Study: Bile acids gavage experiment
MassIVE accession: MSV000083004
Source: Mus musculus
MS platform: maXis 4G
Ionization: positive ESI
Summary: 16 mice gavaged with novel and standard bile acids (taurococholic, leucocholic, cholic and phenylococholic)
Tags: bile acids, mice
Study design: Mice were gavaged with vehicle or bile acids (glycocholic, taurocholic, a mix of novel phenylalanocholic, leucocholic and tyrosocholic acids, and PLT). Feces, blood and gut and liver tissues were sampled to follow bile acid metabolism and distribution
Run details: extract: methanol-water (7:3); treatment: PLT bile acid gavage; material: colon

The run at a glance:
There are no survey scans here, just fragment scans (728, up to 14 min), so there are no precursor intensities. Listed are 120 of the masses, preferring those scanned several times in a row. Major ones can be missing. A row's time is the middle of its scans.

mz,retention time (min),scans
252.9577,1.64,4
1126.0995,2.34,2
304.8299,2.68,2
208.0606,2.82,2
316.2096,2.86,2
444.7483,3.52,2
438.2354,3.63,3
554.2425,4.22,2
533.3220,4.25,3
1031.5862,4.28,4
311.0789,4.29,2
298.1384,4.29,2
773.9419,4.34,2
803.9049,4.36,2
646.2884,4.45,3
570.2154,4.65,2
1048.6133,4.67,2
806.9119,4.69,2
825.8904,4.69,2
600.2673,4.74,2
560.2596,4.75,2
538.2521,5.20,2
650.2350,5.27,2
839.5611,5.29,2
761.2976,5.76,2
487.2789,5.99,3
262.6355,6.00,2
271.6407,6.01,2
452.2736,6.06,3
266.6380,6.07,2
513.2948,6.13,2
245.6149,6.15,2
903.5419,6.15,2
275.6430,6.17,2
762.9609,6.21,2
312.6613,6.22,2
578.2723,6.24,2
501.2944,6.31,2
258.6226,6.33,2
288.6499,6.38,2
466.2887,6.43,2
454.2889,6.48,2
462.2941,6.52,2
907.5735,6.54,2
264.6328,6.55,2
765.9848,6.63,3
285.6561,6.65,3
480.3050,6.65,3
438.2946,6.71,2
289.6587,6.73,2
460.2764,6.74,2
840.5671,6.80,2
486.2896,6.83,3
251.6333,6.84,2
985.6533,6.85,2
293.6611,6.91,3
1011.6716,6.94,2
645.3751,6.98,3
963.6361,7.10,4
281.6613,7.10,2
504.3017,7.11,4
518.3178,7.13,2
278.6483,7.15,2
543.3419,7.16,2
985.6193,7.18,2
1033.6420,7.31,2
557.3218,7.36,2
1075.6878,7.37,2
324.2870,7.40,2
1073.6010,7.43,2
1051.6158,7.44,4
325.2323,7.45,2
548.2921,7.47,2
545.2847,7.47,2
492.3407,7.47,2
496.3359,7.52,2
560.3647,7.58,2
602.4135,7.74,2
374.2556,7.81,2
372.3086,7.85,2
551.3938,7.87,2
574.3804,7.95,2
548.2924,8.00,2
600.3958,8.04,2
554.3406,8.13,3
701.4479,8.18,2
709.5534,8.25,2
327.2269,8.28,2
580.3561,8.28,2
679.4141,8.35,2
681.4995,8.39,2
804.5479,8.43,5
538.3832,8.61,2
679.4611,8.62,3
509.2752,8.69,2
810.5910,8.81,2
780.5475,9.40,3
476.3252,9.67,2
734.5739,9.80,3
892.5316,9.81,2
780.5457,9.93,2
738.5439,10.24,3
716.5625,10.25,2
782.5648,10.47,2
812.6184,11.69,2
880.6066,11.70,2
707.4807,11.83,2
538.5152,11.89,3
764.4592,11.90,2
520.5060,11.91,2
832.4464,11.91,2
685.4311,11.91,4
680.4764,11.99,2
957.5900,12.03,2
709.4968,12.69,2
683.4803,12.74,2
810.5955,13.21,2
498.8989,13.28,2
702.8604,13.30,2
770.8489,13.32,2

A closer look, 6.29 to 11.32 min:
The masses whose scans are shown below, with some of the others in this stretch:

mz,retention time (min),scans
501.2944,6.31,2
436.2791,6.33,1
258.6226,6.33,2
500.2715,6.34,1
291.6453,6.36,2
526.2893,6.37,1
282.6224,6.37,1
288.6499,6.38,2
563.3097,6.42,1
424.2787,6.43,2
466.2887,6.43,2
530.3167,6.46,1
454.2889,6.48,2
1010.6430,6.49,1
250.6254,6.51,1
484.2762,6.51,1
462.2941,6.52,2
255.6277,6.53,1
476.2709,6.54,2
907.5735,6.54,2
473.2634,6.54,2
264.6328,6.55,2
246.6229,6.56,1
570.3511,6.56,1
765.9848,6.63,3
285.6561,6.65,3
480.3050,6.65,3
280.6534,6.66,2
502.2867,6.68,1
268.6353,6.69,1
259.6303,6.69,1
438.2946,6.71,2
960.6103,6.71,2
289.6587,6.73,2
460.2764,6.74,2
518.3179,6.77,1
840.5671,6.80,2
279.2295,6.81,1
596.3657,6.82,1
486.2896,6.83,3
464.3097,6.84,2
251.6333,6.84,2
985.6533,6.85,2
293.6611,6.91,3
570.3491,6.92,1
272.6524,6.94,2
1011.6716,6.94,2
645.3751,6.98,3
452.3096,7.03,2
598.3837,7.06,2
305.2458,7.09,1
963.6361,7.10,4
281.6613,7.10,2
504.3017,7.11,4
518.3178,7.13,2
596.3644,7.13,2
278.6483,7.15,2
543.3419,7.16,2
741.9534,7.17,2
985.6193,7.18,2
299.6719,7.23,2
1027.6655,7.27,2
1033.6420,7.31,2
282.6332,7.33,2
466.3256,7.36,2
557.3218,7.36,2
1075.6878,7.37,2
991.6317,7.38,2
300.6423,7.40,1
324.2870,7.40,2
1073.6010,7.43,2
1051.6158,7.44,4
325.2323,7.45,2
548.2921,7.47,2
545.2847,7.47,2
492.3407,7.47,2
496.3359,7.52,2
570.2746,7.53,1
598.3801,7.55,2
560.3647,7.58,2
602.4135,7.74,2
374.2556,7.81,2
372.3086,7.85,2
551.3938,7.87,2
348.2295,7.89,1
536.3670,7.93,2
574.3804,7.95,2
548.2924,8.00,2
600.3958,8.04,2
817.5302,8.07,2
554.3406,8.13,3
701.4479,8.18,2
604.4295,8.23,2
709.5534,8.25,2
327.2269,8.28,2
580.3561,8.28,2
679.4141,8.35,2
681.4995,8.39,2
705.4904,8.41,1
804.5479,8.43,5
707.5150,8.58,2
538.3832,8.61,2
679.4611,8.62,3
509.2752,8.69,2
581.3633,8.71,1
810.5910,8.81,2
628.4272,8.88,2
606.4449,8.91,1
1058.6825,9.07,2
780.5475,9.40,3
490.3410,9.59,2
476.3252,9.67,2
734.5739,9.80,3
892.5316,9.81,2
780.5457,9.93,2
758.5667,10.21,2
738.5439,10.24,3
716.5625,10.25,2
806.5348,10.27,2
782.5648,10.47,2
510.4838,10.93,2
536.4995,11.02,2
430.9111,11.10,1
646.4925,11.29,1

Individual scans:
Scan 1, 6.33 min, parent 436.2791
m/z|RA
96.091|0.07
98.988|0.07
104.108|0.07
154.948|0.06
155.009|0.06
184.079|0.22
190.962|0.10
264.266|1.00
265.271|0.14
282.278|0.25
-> Best ion formula, uncertain: C21H43NO6P+. A better scan would help confirm this.

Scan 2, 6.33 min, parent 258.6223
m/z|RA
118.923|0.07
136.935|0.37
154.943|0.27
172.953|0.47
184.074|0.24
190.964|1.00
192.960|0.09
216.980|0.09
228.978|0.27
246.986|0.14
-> Reads as inorganic or metal-containing ion. (p = 0.80)

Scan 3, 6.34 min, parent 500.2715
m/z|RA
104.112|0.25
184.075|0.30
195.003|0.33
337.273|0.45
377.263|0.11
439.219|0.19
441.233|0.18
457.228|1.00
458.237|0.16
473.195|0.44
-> The ion is C23H44NNaO7P+. A better scan would help confirm this.

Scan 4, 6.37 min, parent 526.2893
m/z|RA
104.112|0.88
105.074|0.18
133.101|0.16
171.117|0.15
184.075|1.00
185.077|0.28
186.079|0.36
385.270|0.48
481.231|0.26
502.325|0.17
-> Best ion formula, uncertain: C27H45NO7P+.

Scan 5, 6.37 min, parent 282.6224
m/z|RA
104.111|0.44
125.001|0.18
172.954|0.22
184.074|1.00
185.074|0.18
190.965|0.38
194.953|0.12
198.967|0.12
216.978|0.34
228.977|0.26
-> Reads as inorganic or metal-containing ion. A better scan would help confirm this. (p = 0.78)

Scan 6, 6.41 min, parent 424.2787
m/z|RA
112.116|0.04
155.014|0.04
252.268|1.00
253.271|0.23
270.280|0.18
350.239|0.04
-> A weak lead: LPE O-15:1, C20H42NO6P, [M+H]+. A better scan would help confirm this. (p = 0.57).
Peak formulas, by exact mass: 252.268 C17H34N+ (C3H9O6P lost); 270.280 C17H36NO+ (C3H7O5P lost)

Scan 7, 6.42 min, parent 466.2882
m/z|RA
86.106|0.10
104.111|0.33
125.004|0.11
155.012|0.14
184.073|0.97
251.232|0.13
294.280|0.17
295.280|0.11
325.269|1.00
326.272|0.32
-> The ion is C22H45NO7P+.

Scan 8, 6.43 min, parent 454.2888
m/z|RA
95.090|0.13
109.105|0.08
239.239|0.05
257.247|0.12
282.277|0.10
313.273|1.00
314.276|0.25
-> Lipid: LPE 16:0 (C21H44NO7P, [M+H]+). Branching and the place of the chain on the backbone are not determined.
Peak formulas, by exact mass: 257.247 C16H33O2+ (C5H12NO5P lost); 313.273 C19H37O3+ (C2H8NO4P lost)

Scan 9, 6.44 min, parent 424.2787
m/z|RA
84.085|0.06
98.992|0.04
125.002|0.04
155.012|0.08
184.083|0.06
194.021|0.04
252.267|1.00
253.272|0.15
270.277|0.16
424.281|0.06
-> The ion is C20H43NO6P+. A better scan would help confirm this.

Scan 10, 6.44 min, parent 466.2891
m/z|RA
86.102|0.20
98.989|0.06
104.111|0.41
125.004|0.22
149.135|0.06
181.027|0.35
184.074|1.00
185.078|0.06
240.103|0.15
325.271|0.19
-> The ion is C22H45NO7P+.

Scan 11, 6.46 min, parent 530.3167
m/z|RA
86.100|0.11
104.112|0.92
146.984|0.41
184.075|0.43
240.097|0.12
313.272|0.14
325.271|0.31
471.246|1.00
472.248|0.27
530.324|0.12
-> A weak lead: LPC 17:1, C25H50NO7P, [M+Na]+. (p = 0.55).
Peak formulas, by exact mass: 146.984 C4H4O4P+; 184.075 C12H10NO+; 313.272 C19H37O3+; 325.271 C18H38NaO3+; 471.246 C22H41NaO7P+ (C3H9N lost); 530.324 C25H50NNaO7P+ precursor

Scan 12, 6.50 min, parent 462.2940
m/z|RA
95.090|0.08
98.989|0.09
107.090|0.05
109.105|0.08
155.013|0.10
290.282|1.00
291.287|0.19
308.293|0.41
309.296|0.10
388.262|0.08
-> Best ion formula, uncertain: C23H45NO6P+. A better scan would help confirm this.

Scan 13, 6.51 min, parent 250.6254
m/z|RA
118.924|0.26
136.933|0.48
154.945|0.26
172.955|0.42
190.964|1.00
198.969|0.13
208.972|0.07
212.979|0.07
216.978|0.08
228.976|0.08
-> Reads as inorganic or metal-containing ion. (p = 0.80)

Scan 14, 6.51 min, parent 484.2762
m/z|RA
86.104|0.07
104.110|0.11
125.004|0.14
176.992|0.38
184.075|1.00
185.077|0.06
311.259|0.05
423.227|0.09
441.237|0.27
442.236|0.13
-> The ion is C23H44NNaO6P+. A better scan would help confirm this. (p = 0.95).
Peak formulas, by exact mass: 176.992 C3H7NaO5P+; 184.075 C12H10NO+; 311.259 C19H35O3+ (C4H9NNaO3P lost); 423.227 C21H37NaO5P+ (C2H7NO lost); 441.237 C21H39NaO6P+ (C2H5N lost)

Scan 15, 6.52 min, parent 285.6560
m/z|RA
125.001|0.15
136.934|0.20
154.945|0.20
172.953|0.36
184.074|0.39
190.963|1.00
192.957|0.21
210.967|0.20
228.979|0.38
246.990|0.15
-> Reads as inorganic or metal-containing ion. (p = 0.80)

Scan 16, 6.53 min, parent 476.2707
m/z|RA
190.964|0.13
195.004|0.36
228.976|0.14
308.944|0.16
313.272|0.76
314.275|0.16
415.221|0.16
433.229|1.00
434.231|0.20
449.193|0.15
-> Elutes with scan 8, and together they fit one molecule, C21H44NO7P, as [M+H]+ there and [M+Na]+ here. A weak lead: LPE 16:0, C21H44NO7P, [M+Na]+.

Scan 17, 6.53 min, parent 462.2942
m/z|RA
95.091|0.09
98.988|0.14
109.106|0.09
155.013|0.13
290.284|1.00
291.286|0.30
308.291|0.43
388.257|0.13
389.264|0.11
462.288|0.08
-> Likely the lipid LPE O-18:3 (C23H44NO6P, [M+H]+). A better scan would help confirm this. (p = 0.77).
Peak formulas, by exact mass: 290.284 C20H36N+ (C3H9O6P lost)

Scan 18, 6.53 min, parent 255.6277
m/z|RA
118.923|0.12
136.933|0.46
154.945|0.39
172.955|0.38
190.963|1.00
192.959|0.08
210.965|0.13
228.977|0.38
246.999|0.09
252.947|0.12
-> Reads as inorganic or metal-containing ion. (p = 0.80)

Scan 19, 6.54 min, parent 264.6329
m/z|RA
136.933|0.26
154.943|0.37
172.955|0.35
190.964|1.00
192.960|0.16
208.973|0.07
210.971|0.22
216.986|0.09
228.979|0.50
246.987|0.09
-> Reads as inorganic or metal-containing ion. (p = 0.80)

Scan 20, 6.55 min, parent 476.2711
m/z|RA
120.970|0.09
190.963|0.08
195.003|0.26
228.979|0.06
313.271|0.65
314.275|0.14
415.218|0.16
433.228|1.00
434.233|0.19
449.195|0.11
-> Comes out with scan 8, and the two masses fit one molecule, C21H44NO7P, as [M+H]+ there and [M+Na]+ here. A weak lead: LPE 16:0, C21H44NO7P, [M+Na]+.

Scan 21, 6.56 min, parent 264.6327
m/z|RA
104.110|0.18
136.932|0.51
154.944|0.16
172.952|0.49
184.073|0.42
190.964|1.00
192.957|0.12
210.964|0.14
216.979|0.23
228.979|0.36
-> Reads as inorganic or metal-containing ion. (p = 0.80)

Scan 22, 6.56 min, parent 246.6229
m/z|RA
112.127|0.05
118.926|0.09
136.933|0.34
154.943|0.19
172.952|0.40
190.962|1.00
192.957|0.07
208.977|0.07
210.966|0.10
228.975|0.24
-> Reads as inorganic or metal-containing ion. (p = 0.80)

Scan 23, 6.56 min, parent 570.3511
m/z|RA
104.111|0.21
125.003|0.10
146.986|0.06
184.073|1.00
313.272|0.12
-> Ion C30H53NO7P+, likely [M+H]+ of C30H52NO7P; structure open. (p = 0.90).
Peak formulas, by exact mass: 184.073 C5H15NO4P+; 313.272 C19H37O3+

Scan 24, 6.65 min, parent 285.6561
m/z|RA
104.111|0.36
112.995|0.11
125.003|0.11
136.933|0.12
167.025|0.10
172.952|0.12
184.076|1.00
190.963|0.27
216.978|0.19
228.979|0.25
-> Reads as inorganic or metal-containing ion. A better scan would help confirm this. (p = 0.78)

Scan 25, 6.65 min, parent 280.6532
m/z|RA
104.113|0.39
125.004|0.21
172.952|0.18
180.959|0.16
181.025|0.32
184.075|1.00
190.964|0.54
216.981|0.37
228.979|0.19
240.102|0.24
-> Reads as inorganic or metal-containing ion. A better scan would help confirm this. (p = 0.78)

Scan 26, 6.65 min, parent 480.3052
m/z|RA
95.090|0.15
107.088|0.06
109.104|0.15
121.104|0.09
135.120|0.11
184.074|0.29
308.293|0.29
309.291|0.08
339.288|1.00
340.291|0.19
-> The ion is C23H47NO7P+. A better scan would help confirm this.

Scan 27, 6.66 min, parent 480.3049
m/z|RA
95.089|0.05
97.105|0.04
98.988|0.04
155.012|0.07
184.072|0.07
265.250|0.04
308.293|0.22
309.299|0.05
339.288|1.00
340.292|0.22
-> The ion is C23H47NO7P+. (p = 0.98). Class: Glycerophospholipids. A better scan would help confirm this.
Peak formulas, by exact mass: 184.072 C5H15NO4P+; 339.288 C21H39O3+ (C2H8NO4P lost)

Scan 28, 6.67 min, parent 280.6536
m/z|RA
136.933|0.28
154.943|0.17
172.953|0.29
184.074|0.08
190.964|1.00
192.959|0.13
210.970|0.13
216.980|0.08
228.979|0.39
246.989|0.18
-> Reads as inorganic or metal-containing ion. (p = 0.80)

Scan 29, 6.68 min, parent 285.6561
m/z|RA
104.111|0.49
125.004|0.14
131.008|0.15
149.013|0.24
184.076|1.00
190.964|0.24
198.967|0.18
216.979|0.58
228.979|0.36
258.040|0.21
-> Reads as inorganic or metal-containing ion. A better scan would help confirm this. (p = 0.78)

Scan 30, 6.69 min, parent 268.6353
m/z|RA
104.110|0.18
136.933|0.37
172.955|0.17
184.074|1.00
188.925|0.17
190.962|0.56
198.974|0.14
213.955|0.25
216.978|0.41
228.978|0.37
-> Reads as inorganic or metal-containing ion. A better scan would help confirm this. (p = 0.73)

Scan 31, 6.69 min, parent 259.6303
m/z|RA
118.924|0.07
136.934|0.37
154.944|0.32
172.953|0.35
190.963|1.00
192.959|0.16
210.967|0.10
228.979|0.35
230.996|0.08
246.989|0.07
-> Reads as inorganic or metal-containing ion. (p = 0.80)

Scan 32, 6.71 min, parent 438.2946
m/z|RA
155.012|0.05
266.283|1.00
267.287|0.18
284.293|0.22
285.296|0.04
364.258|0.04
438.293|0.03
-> C21H44NO6P, seen as [M+H]+: LPE O-16:1. Double-bond position and branching are not determined.
Peak formulas, by exact mass: 266.283 C18H36N+ (C3H9O6P lost); 284.293 C18H38NO+ (C3H7O5P lost); 438.293 C21H45NO6P+ precursor

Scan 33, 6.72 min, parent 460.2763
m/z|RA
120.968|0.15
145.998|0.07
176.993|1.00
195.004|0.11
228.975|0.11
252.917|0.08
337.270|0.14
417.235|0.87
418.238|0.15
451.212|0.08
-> Appears at about the same time as scan 32, and together they fit one molecule, C21H44NO6P, as [M+H]+ there and [M+Na]+ here. That would make the ion C21H44NNaO6P+.

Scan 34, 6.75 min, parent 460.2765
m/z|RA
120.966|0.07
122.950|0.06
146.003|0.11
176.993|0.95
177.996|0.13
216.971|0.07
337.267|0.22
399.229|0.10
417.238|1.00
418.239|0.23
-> Elutes with scan 32, and the two masses fit one molecule, C21H44NO6P, as [M+H]+ there and [M+Na]+ here. Likely the lipid LPE O-16:1 (C21H44NO6P, [M+Na]+). A better scan would help confirm this. (p = 0.71).
Peak formulas, by exact mass: 176.993 C3H7NaO5P+; 417.238 C19H39NaO6P+ (C2H5N lost)

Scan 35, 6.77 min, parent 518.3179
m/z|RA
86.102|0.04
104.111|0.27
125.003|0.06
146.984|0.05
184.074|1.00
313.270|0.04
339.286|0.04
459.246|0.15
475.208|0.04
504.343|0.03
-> The ion is C24H50NNaO7P+. A better scan would help confirm this.

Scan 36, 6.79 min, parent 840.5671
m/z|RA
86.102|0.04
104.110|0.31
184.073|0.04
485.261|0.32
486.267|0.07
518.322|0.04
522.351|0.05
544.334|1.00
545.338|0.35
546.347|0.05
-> A weak lead: PC 36:2;O2, C44H84NO10P, [M+Na]+. This ion alone may not settle the call. (p = 0.64).
Peak formulas, by exact mass: 522.351 C24H54NNaO7P+

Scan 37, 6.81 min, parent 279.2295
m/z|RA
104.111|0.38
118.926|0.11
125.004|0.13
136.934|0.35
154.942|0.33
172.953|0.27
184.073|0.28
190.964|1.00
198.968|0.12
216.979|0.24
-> The ion is C18H31O2+. A better scan would help confirm this. Much of the strong signal is not assigned to this ion.

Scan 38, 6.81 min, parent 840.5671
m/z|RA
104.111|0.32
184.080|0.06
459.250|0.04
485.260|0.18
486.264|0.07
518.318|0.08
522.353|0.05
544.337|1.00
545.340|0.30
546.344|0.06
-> A weak lead: PC 36:2;O2, C44H84NO10P, [M+Na]+. This ion alone may not settle the call. (p = 0.65)

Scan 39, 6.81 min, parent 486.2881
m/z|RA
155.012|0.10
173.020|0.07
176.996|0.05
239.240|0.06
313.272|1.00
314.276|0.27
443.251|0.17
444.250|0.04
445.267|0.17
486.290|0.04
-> A weak lead: LPG 16:0, C22H45O9P, [M+H]+. The selected precursor is its M+1 isotope peak. (p = 0.63)

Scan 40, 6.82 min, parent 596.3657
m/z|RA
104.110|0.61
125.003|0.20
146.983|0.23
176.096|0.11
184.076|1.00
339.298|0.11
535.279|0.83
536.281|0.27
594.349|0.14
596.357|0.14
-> Ion C32H55NO7P+, likely [M+H]+ of C32H54NO7P; structure open. Much of the strong signal is not assigned to this ion.

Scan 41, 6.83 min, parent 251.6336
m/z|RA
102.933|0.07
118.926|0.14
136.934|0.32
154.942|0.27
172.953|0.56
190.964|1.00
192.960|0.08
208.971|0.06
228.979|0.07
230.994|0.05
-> Reads as inorganic or metal-containing ion. (p = 0.80)

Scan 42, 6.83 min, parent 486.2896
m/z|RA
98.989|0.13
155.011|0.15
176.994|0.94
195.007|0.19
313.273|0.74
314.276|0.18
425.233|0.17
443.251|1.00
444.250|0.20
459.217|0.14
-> The ion is C23H46NNaO6P+. A better scan would help confirm this.

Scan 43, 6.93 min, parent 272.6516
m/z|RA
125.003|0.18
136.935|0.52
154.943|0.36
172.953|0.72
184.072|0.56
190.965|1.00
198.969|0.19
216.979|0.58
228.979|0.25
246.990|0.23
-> Reads as inorganic or metal-containing ion. (p = 0.80)

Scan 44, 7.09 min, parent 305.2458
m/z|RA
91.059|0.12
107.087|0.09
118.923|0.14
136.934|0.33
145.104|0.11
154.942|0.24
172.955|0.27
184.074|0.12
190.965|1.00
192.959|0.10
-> Best ion formula, uncertain: C20H33O2+. Much of the strong signal is not assigned to this ion.

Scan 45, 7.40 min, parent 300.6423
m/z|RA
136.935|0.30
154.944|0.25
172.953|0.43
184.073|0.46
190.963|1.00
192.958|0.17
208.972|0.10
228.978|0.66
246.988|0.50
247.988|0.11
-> Reads as inorganic or metal-containing ion. (p = 0.65)

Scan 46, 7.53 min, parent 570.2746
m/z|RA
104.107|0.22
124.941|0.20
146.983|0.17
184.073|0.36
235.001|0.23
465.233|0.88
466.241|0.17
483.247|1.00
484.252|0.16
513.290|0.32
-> Ranked ion formulas (unconfirmed): C26H46NNaO9P+ 0.32.

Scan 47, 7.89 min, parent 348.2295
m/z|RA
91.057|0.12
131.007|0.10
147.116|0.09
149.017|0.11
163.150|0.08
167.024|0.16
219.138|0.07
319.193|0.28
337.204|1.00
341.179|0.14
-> Not annotated.

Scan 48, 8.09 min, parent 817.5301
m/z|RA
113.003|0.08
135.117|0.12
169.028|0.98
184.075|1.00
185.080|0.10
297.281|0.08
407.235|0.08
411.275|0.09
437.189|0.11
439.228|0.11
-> Unassigned.

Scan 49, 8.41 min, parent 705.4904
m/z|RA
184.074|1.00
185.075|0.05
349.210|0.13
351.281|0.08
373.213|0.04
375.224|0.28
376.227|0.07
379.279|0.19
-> A weak lead: SM 35:7;O2, C40H69N2O6P, [M+H]+. (p = 0.52).
Peak formulas, by exact mass: 184.074 C5H15NO4P+

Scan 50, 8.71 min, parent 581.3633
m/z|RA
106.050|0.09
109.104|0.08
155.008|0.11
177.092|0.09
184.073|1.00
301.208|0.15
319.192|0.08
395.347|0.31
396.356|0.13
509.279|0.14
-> Not annotated.

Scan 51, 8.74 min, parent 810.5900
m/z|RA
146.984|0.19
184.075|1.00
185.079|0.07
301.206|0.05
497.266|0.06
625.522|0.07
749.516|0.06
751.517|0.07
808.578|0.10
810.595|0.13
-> Ion C46H85NO8P+, likely [M+H]+ of C46H84NO8P; structure open. (p = 0.90). Class: Glycerophospholipids.
Peak formulas, by exact mass: 146.984 C4H4O4P+; 184.075 C12H10NO+; 497.266 C26H42O7P+; 810.595 C46H85NO8P+ precursor

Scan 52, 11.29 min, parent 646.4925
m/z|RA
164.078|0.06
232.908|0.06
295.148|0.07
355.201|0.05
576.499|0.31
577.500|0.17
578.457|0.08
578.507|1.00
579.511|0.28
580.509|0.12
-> Reads as inorganic or metal-containing ion. A better scan would help confirm this. (p = 0.60)

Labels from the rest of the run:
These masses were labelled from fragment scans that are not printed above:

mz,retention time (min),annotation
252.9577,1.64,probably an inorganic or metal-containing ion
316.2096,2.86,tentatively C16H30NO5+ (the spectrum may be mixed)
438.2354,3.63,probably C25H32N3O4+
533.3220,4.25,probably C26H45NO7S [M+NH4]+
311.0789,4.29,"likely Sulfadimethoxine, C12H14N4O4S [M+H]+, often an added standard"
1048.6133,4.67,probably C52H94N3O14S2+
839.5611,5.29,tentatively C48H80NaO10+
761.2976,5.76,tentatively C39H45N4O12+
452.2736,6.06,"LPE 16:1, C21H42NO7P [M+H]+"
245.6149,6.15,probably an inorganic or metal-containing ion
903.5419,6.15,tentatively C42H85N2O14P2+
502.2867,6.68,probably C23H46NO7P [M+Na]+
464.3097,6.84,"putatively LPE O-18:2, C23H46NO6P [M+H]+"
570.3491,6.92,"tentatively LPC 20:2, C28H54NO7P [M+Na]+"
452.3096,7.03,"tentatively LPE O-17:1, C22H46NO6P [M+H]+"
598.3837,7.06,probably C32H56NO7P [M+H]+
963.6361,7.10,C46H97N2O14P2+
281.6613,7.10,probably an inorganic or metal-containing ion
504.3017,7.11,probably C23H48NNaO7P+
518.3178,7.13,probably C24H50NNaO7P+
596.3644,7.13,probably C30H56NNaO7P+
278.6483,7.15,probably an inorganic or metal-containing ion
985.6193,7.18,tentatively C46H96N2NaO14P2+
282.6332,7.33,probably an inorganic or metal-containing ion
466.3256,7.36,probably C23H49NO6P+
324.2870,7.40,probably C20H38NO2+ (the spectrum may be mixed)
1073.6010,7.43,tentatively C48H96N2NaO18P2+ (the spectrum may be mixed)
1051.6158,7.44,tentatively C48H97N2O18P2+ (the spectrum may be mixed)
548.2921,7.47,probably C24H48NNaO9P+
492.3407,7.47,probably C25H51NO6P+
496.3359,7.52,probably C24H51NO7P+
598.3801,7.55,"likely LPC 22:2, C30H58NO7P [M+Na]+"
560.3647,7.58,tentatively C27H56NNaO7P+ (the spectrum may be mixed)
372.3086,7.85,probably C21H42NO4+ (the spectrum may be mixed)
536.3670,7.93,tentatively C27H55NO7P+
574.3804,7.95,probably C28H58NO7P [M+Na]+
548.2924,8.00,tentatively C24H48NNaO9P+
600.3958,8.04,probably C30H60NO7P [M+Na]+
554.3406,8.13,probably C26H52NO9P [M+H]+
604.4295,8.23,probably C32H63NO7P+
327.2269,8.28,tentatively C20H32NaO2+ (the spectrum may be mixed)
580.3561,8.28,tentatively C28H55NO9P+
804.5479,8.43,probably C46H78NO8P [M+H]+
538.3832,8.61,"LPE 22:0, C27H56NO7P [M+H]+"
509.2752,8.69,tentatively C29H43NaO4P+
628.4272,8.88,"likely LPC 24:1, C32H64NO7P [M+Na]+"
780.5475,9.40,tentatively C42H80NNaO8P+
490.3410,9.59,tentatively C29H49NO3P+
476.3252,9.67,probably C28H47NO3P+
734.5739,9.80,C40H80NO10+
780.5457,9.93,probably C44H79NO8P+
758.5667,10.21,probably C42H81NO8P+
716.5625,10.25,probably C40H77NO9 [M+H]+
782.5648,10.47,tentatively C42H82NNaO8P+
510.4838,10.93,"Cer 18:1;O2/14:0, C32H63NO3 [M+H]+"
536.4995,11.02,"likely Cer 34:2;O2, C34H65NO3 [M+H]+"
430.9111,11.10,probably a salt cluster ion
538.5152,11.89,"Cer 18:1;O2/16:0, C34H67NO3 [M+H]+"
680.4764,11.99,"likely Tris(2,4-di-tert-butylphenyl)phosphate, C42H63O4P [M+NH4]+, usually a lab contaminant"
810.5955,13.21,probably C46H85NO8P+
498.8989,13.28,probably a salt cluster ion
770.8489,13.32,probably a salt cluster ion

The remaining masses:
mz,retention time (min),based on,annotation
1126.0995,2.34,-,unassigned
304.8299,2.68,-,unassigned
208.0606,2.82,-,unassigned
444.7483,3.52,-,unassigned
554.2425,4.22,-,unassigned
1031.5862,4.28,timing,probably [2M+H]+ of the molecule that gives 533.3220 (C26H45NO7S)
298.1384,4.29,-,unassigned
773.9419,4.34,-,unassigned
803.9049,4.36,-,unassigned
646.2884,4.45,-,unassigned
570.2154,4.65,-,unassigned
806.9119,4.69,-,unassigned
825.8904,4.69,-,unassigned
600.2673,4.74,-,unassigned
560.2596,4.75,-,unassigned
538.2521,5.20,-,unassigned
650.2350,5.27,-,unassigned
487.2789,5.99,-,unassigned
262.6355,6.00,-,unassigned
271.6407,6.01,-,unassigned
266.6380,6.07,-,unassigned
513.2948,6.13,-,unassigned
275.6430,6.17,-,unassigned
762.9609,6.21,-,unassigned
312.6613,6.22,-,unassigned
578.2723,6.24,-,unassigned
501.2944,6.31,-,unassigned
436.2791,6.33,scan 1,tentatively C21H43NO6P+
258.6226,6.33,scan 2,probably an inorganic or metal-containing ion
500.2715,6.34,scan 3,probably C23H44NNaO7P+
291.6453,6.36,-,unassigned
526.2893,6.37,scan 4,tentatively C27H45NO7P+
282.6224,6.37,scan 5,probably an inorganic or metal-containing ion
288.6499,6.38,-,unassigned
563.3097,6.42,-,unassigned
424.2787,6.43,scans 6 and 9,"tentatively LPE O-15:1, C20H42NO6P [M+H]+"
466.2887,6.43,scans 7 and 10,probably C22H45NO7P+
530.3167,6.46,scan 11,"tentatively LPC 17:1, C25H50NO7P [M+Na]+, often an added standard"
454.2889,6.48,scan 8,"LPE 16:0, C21H44NO7P [M+H]+"
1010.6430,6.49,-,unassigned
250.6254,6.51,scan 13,probably an inorganic or metal-containing ion
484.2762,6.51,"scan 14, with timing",probably [M+Na]+ of the molecule that gives 462.2941 (likely LPE O-18:3)
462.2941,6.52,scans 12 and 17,"likely LPE O-18:3, C23H44NO6P [M+H]+"
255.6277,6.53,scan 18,probably an inorganic or metal-containing ion
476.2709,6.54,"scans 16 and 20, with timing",probably [M+Na]+ of the molecule that gives 454.2889 (LPE 16:0)
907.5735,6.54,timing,probably [2M+H]+ of the molecule that gives 454.2889 (LPE 16:0)
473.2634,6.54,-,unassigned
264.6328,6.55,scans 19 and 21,probably an inorganic or metal-containing ion
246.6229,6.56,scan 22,probably an inorganic or metal-containing ion
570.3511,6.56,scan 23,probably C30H52NO7P [M+H]+
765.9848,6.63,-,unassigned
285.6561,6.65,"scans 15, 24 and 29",probably an inorganic or metal-containing ion
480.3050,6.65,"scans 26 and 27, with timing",probably [M+H]+ of the molecule that gives 502.2867 (C23H46NO7P)
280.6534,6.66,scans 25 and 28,probably an inorganic or metal-containing ion
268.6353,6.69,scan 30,probably an inorganic or metal-containing ion
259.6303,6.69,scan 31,probably an inorganic or metal-containing ion
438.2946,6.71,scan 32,"putatively LPE O-16:1, C21H44NO6P [M+H]+"
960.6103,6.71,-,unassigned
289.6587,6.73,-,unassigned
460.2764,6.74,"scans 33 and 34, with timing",probably [M+Na]+ of the molecule that gives 438.2946 (putatively LPE O-16:1)
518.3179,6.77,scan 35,probably C24H50NNaO7P+
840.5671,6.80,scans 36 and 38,"tentatively PC 36:2;O2, C44H84NO10P [M+Na]+"
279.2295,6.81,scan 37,probably C18H31O2+ (the spectrum may be mixed)
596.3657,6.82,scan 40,probably C32H54NO7P [M+H]+ (the spectrum may be mixed)
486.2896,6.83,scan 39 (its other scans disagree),perhaps an isotope peak of C22H46O9P+
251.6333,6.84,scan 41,probably an inorganic or metal-containing ion
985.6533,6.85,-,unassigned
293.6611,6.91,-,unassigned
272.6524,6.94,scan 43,probably an inorganic or metal-containing ion
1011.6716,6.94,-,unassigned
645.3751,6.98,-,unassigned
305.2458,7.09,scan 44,tentatively C20H33O2+ (the spectrum may be mixed)
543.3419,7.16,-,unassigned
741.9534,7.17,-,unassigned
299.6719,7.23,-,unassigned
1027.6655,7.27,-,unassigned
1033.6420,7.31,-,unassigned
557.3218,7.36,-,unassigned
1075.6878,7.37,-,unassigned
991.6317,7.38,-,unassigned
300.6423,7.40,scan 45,probably an inorganic or metal-containing ion
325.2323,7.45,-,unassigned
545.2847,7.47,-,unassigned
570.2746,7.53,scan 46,unassigned
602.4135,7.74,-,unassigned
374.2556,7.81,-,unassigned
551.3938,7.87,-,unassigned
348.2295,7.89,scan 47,unassigned
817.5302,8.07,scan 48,unassigned
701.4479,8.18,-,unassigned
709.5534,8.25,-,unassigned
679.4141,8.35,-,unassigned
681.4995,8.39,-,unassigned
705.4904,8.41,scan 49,"tentatively SM 35:7;O2, C40H69N2O6P [M+H]+"
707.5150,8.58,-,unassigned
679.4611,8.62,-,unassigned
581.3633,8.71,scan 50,unassigned
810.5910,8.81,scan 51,probably C46H84NO8P [M+H]+
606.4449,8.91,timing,probably [M+H]+ of the molecule that gives 628.4272 (likely LPC 24:1)
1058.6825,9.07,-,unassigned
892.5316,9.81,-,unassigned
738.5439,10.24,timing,probably [M+Na]+ of the molecule that gives 716.5625 (C40H77NO9)
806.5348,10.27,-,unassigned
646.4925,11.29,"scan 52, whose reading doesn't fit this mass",unassigned
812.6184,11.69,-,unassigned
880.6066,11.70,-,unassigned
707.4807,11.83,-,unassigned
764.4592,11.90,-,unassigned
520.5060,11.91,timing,probably [M+H-H2O]+ of the molecule that gives 538.5152 (Cer 18:1;O2/16:0)
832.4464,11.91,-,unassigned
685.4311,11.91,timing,"probably [M+Na]+ of the molecule that gives 680.4764 (likely Tris(2,4-di-tert-butylphenyl)phosphate), usually a lab contaminant"
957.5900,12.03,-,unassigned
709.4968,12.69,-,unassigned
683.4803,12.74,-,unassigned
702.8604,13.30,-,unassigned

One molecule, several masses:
- At 4.25 min, 2 masses probably come from one molecule, C26H45NO7S: 533.3220 [M+NH4]+ and 1031.5862 [2M+H]+.
- At 6.48 min, 3 masses probably come from one molecule, LPE 16:0 (C21H44NO7P): 454.2889 [M+H]+, 476.2709 [M+Na]+ and 907.5735 [2M+H]+.
- At 6.52 min, 2 masses probably come from one molecule, likely LPE O-18:3 (C23H44NO6P): 462.2941 [M+H]+ and 484.2762 [M+Na]+.
- At 6.68 min, 2 masses probably come from one molecule, C23H46NO7P: 502.2867 [M+Na]+ and 480.3050 [M+H]+.
- At 6.71 min, 2 masses probably come from one molecule, putatively LPE O-16:1 (C21H44NO6P): 438.2946 [M+H]+ and 460.2764 [M+Na]+.
- At 8.88 min, 2 masses probably come from one molecule, likely LPC 24:1 (C32H64NO7P): 628.4272 [M+Na]+ and 606.4449 [M+H]+.
- At 10.25 min, 2 masses probably come from one molecule, C40H77NO9: 716.5625 [M+H]+ and 738.5439 [M+Na]+.
- At 11.89 min, 2 masses probably come from one molecule, Cer 18:1;O2/16:0 (C34H67NO3): 538.5152 [M+H]+ and 520.5060 [M+H-H2O]+.
- At 11.99 min, 2 masses probably come from one molecule, likely Tris(2,4-di-tert-butylphenyl)phosphate (C42H63O4P), usually a lab contaminant: 680.4764 [M+NH4]+ and 685.4311 [M+Na]+.